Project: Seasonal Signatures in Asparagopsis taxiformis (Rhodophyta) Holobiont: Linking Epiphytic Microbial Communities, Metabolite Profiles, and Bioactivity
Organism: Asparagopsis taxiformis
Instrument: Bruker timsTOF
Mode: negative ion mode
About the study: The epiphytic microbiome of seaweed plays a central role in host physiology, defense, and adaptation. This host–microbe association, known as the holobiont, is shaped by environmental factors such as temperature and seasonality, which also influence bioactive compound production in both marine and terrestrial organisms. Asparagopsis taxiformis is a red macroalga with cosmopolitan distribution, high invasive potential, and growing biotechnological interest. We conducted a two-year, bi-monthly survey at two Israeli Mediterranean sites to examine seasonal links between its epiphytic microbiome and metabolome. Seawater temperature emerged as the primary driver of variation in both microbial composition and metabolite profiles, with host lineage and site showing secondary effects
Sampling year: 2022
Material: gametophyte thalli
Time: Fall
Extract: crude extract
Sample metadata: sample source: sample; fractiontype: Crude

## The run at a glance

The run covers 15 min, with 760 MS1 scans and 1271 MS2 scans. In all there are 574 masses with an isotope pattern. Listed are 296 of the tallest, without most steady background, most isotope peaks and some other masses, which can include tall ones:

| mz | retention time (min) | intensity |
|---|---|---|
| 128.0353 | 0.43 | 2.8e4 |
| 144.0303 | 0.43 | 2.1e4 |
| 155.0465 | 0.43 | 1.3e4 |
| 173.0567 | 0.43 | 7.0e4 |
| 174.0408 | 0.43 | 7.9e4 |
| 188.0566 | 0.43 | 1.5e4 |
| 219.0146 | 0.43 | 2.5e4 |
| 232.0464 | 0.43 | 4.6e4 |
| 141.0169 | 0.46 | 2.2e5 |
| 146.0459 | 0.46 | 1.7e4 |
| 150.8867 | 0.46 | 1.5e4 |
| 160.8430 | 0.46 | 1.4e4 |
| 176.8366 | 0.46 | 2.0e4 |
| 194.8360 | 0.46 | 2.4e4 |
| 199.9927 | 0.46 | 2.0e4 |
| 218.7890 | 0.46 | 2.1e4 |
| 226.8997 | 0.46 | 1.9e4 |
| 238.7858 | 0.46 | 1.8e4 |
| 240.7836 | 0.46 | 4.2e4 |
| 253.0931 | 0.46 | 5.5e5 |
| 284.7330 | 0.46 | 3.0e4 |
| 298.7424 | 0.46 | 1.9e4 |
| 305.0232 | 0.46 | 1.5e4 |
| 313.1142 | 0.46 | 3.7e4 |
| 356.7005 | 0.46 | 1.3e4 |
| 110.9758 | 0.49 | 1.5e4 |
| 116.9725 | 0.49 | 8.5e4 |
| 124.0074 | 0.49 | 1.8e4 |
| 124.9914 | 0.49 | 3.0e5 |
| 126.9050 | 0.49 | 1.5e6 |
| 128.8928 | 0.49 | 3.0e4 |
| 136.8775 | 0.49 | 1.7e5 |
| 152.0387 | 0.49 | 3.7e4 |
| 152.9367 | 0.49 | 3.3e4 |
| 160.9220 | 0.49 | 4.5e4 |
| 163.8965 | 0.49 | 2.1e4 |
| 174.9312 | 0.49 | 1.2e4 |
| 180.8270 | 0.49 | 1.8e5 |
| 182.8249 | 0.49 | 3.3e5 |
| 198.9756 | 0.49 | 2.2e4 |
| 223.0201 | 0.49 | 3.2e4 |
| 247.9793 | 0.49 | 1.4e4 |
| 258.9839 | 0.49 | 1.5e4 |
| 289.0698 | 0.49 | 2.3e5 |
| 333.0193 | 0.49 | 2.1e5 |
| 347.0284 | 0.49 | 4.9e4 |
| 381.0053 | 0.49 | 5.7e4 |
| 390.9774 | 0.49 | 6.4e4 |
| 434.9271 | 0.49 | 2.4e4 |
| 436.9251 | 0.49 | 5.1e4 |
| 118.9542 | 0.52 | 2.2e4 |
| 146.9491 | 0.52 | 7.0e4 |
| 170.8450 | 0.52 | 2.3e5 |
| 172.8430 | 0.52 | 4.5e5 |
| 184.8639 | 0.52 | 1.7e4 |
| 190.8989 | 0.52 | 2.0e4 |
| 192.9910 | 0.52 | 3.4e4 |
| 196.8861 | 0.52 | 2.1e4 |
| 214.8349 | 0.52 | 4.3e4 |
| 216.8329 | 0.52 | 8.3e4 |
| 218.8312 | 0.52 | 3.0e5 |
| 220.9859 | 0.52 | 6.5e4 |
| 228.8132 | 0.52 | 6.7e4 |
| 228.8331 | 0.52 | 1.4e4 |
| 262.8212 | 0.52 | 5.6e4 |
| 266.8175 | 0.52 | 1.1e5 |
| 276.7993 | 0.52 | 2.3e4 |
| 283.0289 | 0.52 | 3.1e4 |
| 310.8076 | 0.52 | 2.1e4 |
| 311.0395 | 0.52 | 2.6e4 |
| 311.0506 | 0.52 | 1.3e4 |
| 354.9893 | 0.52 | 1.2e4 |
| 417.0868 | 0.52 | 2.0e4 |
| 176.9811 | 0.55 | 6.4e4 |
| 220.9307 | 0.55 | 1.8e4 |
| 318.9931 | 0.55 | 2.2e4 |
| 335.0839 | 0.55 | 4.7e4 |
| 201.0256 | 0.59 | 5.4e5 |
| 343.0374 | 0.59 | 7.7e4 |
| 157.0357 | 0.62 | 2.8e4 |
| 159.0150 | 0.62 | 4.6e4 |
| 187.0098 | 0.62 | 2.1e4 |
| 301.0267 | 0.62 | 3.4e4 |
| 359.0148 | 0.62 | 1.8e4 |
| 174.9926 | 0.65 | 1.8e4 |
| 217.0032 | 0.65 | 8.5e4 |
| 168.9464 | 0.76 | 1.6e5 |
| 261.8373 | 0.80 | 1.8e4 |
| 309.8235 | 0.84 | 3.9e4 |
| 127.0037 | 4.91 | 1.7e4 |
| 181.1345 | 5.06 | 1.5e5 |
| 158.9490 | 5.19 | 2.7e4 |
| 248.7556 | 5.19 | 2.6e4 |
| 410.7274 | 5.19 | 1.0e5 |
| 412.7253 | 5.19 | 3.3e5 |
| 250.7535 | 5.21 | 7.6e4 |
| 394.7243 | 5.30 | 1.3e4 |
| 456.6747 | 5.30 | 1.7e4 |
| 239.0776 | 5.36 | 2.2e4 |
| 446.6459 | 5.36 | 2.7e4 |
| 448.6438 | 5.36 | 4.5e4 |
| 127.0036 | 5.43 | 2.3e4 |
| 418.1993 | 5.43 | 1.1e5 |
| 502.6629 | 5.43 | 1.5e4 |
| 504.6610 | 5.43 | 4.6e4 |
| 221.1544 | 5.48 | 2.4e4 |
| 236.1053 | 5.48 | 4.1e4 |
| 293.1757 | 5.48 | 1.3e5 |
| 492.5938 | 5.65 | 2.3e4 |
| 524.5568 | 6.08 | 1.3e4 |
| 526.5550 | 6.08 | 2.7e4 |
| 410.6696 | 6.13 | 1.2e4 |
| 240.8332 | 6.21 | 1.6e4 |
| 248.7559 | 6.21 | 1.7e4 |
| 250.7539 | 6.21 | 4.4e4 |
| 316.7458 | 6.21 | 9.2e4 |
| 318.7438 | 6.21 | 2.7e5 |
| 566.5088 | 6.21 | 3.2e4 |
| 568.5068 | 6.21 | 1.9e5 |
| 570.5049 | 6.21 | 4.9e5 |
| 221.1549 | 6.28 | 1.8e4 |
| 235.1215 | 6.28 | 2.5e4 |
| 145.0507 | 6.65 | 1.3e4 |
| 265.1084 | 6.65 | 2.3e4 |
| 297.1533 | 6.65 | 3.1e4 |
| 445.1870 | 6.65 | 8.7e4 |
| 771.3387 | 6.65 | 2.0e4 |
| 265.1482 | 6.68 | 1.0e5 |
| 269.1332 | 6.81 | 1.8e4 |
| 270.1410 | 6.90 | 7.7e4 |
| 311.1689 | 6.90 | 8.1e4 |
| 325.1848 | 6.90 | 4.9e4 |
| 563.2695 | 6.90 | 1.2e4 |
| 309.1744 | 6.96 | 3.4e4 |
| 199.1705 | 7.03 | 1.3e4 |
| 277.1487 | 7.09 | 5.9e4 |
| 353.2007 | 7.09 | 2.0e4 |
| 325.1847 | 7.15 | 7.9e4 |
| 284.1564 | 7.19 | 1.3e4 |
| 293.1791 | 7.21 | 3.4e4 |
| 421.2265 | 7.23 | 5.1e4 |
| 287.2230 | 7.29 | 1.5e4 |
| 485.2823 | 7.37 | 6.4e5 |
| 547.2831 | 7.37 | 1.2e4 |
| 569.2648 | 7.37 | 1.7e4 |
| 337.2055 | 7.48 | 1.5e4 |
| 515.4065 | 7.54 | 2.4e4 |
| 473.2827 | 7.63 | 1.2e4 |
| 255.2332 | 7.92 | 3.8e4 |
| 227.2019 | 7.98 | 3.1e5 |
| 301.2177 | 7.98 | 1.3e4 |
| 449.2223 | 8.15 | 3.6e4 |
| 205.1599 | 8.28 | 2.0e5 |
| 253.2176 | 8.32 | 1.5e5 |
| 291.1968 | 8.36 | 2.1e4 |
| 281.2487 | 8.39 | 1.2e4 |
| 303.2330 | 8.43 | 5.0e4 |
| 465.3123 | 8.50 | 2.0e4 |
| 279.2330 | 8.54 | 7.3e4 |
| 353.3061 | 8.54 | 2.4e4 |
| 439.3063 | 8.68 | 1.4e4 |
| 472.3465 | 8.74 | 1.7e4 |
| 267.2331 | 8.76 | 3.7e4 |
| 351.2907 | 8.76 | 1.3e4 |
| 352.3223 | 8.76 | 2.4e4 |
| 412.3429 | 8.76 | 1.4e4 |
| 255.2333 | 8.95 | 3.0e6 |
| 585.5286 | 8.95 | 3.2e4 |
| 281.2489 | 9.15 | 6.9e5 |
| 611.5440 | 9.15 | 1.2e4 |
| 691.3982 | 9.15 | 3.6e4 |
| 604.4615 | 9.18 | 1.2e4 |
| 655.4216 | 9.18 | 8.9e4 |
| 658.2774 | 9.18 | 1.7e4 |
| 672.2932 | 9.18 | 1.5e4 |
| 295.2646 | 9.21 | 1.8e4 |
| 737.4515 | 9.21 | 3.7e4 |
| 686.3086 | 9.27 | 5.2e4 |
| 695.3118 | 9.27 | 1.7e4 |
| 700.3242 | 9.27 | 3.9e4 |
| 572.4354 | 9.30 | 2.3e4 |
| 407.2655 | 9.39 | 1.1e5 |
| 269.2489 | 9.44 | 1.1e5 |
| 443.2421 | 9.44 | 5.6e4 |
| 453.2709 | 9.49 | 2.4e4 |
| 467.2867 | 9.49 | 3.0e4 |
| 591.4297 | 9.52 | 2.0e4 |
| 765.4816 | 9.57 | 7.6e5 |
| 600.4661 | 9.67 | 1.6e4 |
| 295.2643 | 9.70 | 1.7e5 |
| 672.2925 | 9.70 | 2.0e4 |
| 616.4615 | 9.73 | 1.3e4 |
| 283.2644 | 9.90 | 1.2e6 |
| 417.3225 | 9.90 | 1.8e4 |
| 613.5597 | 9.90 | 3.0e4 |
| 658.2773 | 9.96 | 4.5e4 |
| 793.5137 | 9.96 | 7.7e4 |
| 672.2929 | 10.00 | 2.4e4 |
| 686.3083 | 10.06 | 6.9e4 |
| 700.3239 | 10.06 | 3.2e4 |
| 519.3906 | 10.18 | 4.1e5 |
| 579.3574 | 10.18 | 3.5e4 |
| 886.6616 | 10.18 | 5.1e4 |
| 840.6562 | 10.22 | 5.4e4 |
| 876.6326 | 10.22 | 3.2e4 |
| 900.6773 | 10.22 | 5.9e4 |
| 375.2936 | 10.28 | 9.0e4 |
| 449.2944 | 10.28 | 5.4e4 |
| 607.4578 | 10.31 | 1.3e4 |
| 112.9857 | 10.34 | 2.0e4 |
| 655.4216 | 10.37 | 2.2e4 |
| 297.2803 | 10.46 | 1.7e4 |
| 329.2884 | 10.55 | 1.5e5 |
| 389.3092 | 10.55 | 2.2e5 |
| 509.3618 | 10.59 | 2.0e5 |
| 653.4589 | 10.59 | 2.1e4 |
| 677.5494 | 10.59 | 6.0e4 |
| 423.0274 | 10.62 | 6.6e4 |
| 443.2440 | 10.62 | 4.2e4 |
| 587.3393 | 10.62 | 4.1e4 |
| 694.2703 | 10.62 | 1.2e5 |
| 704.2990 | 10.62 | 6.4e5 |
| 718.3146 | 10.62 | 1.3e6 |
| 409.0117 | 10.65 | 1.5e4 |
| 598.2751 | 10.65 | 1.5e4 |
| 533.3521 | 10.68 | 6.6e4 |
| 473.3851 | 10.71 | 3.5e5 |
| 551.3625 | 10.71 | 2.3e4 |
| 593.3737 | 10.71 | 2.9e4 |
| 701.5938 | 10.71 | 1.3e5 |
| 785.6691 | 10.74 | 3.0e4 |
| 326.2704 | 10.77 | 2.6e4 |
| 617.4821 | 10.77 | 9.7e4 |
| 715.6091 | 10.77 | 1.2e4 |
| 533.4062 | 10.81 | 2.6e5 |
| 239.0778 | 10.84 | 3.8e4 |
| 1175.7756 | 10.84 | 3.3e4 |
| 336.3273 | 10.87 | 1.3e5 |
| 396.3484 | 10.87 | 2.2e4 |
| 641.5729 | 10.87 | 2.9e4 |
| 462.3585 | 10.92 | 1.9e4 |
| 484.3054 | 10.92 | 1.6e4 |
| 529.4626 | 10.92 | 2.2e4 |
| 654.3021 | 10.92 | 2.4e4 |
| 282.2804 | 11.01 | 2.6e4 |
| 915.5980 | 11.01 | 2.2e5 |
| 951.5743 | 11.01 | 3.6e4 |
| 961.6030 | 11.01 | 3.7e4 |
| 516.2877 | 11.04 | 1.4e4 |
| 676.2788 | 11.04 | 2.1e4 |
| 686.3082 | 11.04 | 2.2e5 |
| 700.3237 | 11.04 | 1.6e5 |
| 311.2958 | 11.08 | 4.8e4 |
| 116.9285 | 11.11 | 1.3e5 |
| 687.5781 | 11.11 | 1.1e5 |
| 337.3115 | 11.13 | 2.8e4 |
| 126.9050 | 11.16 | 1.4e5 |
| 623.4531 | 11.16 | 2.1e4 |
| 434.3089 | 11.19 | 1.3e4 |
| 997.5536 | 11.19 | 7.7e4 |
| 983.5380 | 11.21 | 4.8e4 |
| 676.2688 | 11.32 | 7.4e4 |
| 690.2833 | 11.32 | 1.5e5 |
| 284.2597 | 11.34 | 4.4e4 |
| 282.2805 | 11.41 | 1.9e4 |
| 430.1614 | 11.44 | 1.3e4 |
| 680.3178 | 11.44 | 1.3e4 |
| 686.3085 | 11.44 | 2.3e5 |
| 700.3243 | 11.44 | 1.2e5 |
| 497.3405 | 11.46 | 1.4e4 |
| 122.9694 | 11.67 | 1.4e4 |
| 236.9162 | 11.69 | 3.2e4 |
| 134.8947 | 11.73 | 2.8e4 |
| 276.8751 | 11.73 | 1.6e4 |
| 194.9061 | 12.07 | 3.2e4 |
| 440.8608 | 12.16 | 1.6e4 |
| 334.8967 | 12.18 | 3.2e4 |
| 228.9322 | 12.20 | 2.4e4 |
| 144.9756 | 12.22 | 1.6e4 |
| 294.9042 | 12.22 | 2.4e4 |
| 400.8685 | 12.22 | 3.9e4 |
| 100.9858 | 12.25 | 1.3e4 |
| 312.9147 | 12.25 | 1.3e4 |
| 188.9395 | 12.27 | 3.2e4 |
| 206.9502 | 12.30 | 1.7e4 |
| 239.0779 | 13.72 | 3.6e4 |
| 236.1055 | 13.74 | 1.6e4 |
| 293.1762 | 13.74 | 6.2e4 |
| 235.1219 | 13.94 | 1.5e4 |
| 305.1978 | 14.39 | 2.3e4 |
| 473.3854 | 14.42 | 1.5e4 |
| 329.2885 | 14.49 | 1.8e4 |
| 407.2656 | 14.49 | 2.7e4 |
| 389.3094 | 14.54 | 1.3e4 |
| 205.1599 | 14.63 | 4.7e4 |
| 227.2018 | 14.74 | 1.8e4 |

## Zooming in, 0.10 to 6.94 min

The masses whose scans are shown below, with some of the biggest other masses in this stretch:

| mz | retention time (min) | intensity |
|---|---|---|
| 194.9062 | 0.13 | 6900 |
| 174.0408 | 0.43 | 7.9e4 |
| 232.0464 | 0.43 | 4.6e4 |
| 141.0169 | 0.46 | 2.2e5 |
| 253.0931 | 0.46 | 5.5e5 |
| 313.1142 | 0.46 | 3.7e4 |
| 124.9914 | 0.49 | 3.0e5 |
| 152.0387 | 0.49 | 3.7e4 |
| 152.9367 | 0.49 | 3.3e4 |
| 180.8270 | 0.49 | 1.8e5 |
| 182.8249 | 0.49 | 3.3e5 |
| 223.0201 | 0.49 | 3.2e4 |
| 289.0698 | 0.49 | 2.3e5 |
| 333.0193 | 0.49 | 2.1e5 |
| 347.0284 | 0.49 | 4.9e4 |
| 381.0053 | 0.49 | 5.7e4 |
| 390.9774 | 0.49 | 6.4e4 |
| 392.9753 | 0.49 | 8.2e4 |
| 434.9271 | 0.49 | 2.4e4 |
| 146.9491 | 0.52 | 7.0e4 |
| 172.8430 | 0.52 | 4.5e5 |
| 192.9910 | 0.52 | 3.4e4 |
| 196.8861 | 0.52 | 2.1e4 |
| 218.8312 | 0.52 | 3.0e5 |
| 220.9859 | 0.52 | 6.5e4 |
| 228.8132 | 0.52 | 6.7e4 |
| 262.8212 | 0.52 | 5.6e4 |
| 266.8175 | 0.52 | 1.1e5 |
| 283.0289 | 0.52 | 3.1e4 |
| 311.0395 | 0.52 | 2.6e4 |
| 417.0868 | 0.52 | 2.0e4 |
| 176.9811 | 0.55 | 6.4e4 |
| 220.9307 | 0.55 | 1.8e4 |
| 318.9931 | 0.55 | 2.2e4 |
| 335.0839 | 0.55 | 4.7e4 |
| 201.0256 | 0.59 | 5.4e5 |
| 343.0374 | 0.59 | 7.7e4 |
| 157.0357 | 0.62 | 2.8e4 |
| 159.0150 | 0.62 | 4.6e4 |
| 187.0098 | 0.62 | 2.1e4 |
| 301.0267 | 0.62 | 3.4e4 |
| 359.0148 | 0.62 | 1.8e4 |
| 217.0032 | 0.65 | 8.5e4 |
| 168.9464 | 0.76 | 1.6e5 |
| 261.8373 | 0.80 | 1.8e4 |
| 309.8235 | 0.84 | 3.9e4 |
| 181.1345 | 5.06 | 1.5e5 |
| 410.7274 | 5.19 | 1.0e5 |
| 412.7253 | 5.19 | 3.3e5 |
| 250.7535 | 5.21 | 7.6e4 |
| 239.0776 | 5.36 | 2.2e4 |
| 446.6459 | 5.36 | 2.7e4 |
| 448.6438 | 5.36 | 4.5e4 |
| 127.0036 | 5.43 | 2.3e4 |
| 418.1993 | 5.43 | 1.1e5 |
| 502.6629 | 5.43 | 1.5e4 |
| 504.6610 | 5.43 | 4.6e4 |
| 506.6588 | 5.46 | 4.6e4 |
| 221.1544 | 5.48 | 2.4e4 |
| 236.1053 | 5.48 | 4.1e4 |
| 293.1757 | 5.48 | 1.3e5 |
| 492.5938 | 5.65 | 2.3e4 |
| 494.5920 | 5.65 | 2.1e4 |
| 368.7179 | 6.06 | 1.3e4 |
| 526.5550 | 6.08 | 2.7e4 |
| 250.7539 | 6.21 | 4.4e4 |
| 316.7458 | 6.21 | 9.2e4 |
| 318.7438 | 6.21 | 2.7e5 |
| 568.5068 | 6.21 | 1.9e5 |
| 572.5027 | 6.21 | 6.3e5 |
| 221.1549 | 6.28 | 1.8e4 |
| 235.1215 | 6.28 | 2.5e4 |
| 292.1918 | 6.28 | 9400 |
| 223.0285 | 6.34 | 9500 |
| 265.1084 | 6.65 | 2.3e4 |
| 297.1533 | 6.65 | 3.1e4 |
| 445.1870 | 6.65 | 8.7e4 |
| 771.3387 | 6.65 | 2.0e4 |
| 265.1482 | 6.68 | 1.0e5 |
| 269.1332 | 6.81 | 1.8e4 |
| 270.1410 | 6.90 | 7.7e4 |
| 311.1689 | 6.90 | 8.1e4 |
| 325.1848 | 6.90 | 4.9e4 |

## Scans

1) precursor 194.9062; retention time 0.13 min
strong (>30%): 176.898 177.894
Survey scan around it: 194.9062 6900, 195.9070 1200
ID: Likely inorganic or metal-containing ion.

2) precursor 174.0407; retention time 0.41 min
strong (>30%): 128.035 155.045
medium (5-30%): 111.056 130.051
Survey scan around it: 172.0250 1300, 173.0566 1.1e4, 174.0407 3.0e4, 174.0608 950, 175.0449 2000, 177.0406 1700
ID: Ion formula C6H8NO5-; adduct and structure open.
Assigned peaks: 128.035 C5H6NO3- loss of CH2O2 | 130.051 C5H8NO3- loss of CO2

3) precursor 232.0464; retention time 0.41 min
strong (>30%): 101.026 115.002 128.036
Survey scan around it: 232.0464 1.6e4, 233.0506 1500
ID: Tentative composition C8H10NO7-. Another ion of the same compound would help confirm this.
Assigned peaks: 128.036 C5H6NO3-

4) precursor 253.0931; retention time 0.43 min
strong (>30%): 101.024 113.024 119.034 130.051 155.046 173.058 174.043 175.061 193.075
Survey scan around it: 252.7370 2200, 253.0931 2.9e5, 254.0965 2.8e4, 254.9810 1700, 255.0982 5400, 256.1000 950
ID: Ion formula C9H17O8-; adduct and structure open. A better scan would help confirm this. Much of the strong signal is not assigned to this ion.

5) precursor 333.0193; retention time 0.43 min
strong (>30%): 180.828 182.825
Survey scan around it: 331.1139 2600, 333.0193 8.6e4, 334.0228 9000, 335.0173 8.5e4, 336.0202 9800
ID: Likely inorganic or metal-containing ion. A better scan would help confirm this.

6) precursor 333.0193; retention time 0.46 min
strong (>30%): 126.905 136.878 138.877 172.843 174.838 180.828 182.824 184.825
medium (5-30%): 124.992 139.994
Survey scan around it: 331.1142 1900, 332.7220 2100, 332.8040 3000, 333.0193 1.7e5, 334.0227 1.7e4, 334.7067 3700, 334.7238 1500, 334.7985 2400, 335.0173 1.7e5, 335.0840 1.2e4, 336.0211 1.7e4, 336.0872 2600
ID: Likely inorganic or metal-containing ion. A better scan would help confirm this.

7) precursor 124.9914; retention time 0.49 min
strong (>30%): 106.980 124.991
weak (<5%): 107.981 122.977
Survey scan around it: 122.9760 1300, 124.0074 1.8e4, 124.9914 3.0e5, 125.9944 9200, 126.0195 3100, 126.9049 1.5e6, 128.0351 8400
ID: Ion formula C2H5O4S-; adduct and structure open. A better scan would help confirm this.

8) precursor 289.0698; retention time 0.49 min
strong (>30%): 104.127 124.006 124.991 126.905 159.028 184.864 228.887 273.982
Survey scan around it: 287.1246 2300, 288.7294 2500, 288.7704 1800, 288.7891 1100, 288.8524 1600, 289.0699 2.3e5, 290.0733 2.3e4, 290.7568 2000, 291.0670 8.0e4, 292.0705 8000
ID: Ion formula C9H18ClO8-; adduct and structure open. Another ion of the same compound would help confirm this. Much of the strong signal is not assigned to this ion.

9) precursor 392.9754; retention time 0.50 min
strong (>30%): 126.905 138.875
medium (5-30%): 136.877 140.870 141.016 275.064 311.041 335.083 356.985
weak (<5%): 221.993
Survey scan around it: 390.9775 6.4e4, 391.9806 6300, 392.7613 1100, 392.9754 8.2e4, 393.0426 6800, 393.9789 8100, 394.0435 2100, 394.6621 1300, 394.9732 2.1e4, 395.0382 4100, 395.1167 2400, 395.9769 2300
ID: Likely inorganic or metal-containing ion.

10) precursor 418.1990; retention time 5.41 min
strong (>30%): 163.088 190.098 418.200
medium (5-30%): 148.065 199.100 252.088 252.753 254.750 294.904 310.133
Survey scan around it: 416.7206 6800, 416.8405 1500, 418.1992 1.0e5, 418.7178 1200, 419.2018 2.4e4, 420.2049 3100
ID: Tentative composition C22H24N7O2-. A better scan would help confirm this.
Candidates for C22H25N7O2 [M-H]-, with the chance of each: 0.24 Cn1cc(-c2[nH]c3cc(NC(=O)C(N)C4CCCCC4)cc4c3c2C=NNC4=O)cn1 | 0.03 Cc1n[nH]c(C)c1Cc1c(C(=O)N2CCC(c3ccnc4ccnn34)CC2)noc1C | 0.73 something else
Assigned peaks: 148.065 C8H8N2O-• | 163.088 C9H11N2O- | 190.098 C10H12N3O- | 199.100 C11H11N4- | 418.200 precursor

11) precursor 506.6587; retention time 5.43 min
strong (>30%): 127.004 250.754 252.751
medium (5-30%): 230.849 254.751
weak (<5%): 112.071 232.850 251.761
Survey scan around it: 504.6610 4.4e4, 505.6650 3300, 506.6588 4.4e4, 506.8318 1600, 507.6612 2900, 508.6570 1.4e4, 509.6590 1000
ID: Likely inorganic or metal-containing ion.

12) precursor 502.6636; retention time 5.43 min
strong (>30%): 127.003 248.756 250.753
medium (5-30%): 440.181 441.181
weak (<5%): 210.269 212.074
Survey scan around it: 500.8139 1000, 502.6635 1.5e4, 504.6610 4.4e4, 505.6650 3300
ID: Likely inorganic or metal-containing ion.

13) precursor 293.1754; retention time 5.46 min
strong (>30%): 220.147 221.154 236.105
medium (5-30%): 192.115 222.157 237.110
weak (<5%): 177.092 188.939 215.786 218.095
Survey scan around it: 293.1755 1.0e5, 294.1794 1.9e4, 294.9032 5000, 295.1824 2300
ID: Tentatively CC(C)(C)C1=CC(O)(CCC(=O)O)C=C(C(C)(C)C)C1=O or a related isomer (C17H26O4, [M-H]-).
Candidates for C17H26O4 [M-H]-, with the chance of each: 0.44 CC(C)(C)C1=CC(O)(CCC(=O)O)C=C(C(C)(C)C)C1=O | 0.10 2-(3,5-ditert-butyl-4-hydroxyphenoxy)propanoic acid, CC(Oc1cc(C(C)(C)C)c(O)c(C(C)(C)C)c1)C(=O)O | 0.46 something else
Assigned peaks: 220.147 C14H20O2-• | 221.154 C14H21O2- loss of C3H4O2 | 236.105 C13H16O4-•

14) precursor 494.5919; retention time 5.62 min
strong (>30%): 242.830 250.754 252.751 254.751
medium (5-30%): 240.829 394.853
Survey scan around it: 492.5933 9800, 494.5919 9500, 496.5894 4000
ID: Likely inorganic or metal-containing ion.

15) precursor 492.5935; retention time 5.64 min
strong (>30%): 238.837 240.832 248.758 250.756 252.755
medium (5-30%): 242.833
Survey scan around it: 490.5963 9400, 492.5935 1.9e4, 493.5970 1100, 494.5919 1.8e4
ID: Likely inorganic or metal-containing ion.

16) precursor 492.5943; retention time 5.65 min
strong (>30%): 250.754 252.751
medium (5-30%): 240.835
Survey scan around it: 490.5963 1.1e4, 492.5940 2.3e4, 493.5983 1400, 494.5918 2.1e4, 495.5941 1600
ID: Likely inorganic or metal-containing ion.

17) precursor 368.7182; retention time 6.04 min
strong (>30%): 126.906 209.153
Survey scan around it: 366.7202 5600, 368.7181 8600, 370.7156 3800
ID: Likely inorganic or metal-containing ion. A better scan would help confirm this.

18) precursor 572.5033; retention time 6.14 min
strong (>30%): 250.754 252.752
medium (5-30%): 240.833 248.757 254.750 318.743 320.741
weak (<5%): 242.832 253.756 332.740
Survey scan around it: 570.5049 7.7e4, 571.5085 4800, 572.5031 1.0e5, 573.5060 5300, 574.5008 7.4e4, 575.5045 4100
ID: Likely inorganic or metal-containing ion.

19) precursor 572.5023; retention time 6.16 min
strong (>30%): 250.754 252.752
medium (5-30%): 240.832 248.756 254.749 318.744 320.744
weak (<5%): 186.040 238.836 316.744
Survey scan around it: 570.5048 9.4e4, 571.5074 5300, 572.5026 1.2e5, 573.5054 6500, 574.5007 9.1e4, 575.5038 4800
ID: Likely inorganic or metal-containing ion.

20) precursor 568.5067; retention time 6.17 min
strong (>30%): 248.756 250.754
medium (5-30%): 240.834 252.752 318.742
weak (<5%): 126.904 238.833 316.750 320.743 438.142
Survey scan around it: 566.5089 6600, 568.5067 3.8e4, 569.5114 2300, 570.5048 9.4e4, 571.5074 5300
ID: Likely inorganic or metal-containing ion.

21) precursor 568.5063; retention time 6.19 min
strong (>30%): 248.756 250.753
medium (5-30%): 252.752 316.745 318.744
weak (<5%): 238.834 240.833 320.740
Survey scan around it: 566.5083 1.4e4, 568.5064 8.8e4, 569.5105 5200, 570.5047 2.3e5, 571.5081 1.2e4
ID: Likely inorganic or metal-containing ion.

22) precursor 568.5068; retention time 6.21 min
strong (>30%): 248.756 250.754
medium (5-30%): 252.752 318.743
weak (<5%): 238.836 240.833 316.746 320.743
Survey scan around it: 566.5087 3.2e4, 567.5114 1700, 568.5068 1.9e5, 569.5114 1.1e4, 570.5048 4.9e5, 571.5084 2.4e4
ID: Likely inorganic or metal-containing ion.

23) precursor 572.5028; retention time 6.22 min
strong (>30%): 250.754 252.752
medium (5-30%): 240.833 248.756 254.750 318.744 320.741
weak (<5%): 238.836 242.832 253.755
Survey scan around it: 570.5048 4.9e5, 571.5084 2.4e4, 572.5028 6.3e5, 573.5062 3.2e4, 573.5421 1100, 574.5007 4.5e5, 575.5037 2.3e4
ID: Likely inorganic or metal-containing ion.

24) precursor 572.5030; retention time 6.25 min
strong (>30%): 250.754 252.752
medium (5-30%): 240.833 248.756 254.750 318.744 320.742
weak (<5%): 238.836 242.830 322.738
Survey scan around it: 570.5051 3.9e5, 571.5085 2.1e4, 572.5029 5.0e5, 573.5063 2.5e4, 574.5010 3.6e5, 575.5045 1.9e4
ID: Likely inorganic or metal-containing ion.

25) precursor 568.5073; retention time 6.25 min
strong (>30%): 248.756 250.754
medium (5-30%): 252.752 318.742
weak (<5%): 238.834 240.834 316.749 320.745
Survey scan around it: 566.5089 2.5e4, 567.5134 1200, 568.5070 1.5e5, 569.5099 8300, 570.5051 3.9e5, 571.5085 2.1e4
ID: Likely inorganic or metal-containing ion.

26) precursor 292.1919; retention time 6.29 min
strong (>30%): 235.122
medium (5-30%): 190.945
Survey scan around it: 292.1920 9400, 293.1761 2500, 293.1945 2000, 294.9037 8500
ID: C17H26NO3-; most likely C17H27NO3 as [M-H]-. No structure assigned. A better scan would help confirm this.
Assigned peaks: 235.122 C13H17NO3-•

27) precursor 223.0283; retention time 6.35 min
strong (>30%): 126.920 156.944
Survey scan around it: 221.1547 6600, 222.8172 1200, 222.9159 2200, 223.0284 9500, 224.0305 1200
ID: Likely inorganic or metal-containing ion. A better scan would help confirm this.

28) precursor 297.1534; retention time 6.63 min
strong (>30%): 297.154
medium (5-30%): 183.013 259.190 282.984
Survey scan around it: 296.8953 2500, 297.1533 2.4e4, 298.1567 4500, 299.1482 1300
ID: C16H25O3S-; most likely C16H26O3S as [M-H]-. No structure assigned. Likely class: Benzene and substituted derivatives. A better scan would help confirm this.
Candidates for C16H26O3S [M-H]-, with the chance of each: 0.17 4-decan-3-ylbenzenesulfonic acid, CCCCCCCC(CC)c1ccc(S(=O)(=O)O)cc1 | 0.06 4-decan-2-ylbenzenesulfonic acid, CCCCCCCCC(C)c1ccc(S(=O)(=O)O)cc1 | 0.04 4-decylbenzenesulfonic acid, CCCCCCCCCCc1ccc(S(=O)(=O)O)cc1 | 0.04 4-decan-5-ylbenzenesulfonic acid, CCCCCC(CCCC)c1ccc(S(=O)(=O)O)cc1 | 0.03 C10-LAS, CCCCCCC(CCC)c1ccc(S(=O)(=O)O)cc1 | 0.66 something else
Assigned peaks: 183.013 C8H7O3S- | 297.154 precursor

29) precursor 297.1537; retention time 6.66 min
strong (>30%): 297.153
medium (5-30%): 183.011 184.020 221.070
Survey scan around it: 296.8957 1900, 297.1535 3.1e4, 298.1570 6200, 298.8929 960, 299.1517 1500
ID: Ion formula C16H25O3S-; adduct and structure open. A better scan would help confirm this.

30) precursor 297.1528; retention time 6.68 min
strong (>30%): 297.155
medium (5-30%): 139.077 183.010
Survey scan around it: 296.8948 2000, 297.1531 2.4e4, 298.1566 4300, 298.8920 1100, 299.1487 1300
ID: Ion formula C16H25O3S-; adduct and structure open. A better scan would help confirm this.

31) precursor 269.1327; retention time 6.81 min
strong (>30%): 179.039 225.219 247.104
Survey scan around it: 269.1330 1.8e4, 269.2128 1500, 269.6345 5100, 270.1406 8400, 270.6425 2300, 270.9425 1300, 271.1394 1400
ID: Likely multiply charged ion. Another ion of the same compound would help confirm this.

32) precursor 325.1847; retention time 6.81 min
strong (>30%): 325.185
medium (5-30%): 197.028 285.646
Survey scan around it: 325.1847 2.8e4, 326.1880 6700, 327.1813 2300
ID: C18H29O3S-; most likely C18H30O3S as [M-H]-. No structure assigned. A better scan would help confirm this.
Assigned peaks: 197.028 C9H9O3S- | 325.185 precursor

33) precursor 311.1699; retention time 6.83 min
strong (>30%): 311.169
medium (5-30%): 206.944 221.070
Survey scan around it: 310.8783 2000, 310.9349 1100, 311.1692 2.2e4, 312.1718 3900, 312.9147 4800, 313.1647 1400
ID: Ion formula C17H27O3S-; adduct and structure open. A better scan would help confirm this.

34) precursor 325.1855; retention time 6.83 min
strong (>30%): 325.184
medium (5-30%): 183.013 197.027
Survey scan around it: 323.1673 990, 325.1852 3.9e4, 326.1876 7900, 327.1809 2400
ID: Ion formula C18H29O3S-; adduct and structure open. A better scan would help confirm this.

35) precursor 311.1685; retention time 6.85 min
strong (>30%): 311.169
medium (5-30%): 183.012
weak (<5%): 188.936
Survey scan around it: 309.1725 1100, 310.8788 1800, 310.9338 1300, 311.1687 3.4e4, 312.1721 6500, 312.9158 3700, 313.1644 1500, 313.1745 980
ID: C17H27O3S-; most likely C17H28O3S as [M-H]-. No structure assigned.
Candidates for C17H28O3S [M-H]-, with the chance of each: 0.14 4-undecan-3-ylbenzenesulfonic acid, CCCCCCCCC(CC)c1ccc(S(=O)(=O)O)cc1 | 0.11 4-undecylbenzenesulfonic acid, CCCCCCCCCCCc1ccc(S(=O)(=O)O)cc1 | 0.06 C11-LAS, CCCCCCC(CCCC)c1ccc(S(=O)(=O)O)cc1 | 0.04 4-undecan-6-ylbenzenesulfonic acid, CCCCCC(CCCCC)c1ccc(S(=O)(=O)O)cc1 | 0.03 4-undecan-4-ylbenzenesulfonic acid, CCCCCCCC(CCC)c1ccc(S(=O)(=O)O)cc1 (in silico) | 0.62 something else
Assigned peaks: 183.012 C8H7O3S- | 311.169 precursor

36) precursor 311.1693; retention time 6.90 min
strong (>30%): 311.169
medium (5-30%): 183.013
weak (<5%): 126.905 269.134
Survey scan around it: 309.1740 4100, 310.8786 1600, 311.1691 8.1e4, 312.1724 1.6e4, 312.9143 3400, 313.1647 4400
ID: Tentatively C11-LAS, CCCCCCC(CCCC)c1ccc(S(=O)(=O)O)cc1 or a related isomer (C17H28O3S, [M-H]-).
Candidates for C17H28O3S [M-H]-, with the chance of each: 0.42 C11-LAS, CCCCCCC(CCCC)c1ccc(S(=O)(=O)O)cc1 | 0.10 4-undecan-3-ylbenzenesulfonic acid, CCCCCCCCC(CC)c1ccc(S(=O)(=O)O)cc1 | 0.04 4-undecylbenzenesulfonic acid, CCCCCCCCCCCc1ccc(S(=O)(=O)O)cc1 | 0.44 something else
Assigned peaks: 183.013 C8H7O3S- | 311.169 precursor

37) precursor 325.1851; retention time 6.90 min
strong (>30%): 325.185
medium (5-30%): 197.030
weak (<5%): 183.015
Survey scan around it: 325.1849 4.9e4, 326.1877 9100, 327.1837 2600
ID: Ion formula C18H29O3S-; adduct and structure open. A better scan would help confirm this.

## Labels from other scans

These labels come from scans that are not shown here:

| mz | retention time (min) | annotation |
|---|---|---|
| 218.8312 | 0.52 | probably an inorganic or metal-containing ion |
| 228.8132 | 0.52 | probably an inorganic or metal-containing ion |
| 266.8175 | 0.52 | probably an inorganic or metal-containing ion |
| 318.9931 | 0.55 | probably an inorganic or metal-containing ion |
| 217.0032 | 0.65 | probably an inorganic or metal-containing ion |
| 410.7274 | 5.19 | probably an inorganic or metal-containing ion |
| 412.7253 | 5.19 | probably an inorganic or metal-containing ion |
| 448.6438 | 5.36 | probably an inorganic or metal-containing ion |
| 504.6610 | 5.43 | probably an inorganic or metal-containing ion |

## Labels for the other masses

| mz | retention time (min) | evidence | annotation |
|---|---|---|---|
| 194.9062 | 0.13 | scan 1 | probably an inorganic or metal-containing ion |
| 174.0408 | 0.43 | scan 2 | C6H8NO5- |
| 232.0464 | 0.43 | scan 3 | tentatively C8H10NO7- |
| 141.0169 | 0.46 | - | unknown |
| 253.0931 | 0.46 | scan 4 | probably C9H17O8- (the spectrum may be mixed) |
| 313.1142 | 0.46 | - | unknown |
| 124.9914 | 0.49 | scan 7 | probably C2H5O4S- |
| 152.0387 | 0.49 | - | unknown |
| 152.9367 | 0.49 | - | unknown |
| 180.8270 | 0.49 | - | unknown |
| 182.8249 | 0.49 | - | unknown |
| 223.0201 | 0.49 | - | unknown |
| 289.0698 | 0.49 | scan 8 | probably C9H18ClO8- (the spectrum may be mixed) |
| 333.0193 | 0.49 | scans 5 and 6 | probably an inorganic or metal-containing ion |
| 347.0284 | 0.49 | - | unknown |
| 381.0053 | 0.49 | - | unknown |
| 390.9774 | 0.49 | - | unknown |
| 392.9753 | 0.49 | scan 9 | probably an inorganic or metal-containing ion |
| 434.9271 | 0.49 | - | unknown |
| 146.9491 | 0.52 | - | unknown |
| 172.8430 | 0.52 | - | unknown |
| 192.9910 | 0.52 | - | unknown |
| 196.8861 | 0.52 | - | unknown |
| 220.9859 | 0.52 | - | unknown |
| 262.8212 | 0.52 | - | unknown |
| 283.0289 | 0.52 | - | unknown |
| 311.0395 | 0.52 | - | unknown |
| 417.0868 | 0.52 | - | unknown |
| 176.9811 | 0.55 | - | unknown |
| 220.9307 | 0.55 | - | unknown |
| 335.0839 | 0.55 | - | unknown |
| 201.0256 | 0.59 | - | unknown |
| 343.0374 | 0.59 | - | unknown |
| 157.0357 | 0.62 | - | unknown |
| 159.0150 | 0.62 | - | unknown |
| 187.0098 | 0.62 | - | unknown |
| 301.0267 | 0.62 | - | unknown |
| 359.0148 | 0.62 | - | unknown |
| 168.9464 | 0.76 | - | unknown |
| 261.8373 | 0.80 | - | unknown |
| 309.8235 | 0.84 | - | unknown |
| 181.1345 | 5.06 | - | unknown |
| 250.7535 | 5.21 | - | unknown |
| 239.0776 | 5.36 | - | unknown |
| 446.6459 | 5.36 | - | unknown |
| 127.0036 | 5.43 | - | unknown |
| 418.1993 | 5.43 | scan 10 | tentatively C22H24N7O2- |
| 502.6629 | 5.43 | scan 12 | probably an inorganic or metal-containing ion |
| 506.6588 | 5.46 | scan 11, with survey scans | probably an isotope peak of 504.6610 |
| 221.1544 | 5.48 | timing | probably an in-source fragment of the molecule that gives 293.1757 (tentatively CC(C)(C)C1=CC(O)(CCC(=O)O)C=C(C(C)(C)C)C1=O or an isomer), usually a lab contaminant |
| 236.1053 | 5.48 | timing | probably an in-source fragment of the molecule that gives 293.1757 (tentatively CC(C)(C)C1=CC(O)(CCC(=O)O)C=C(C(C)(C)C)C1=O or an isomer), usually a lab contaminant |
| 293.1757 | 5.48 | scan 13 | tentatively CC(C)(C)C1=CC(O)(CCC(=O)O)C=C(C(C)(C)C)C1=O or an isomer, C17H26O4 [M-H]-, usually a lab contaminant |
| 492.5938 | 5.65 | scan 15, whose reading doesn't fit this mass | unknown |
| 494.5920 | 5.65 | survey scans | probably an isotope peak of 492.5938 |
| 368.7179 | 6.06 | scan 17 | probably an inorganic or metal-containing ion |
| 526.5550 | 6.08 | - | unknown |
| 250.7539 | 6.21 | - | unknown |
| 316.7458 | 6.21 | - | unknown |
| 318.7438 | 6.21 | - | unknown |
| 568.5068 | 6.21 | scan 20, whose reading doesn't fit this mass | unknown |
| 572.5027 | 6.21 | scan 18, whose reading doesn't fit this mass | unknown |
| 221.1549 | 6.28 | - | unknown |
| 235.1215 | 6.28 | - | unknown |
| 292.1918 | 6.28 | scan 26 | probably C17H27NO3 [M-H]- |
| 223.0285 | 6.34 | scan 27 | probably an inorganic or metal-containing ion |
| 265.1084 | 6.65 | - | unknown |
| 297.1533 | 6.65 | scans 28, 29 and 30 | probably C16H26O3S [M-H]- |
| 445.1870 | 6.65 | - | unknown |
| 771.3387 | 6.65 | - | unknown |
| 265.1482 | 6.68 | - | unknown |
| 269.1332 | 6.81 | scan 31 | probably a multiply charged ion |
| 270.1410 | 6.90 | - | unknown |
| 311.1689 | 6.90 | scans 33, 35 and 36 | tentatively C11-LAS or an isomer, C17H28O3S [M-H]-, usually a lab contaminant |
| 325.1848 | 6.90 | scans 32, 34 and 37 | probably C18H30O3S [M-H]- |

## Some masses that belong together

- At 5.48 min, 3 masses probably come from one molecule, tentatively CC(C)(C)C1=CC(O)(CCC(=O)O)C=C(C(C)(C)C)C1=O or an isomer (C17H26O4), usually a lab contaminant: 293.1757 [M-H]-, 221.1544 fragment and 236.1053 fragment.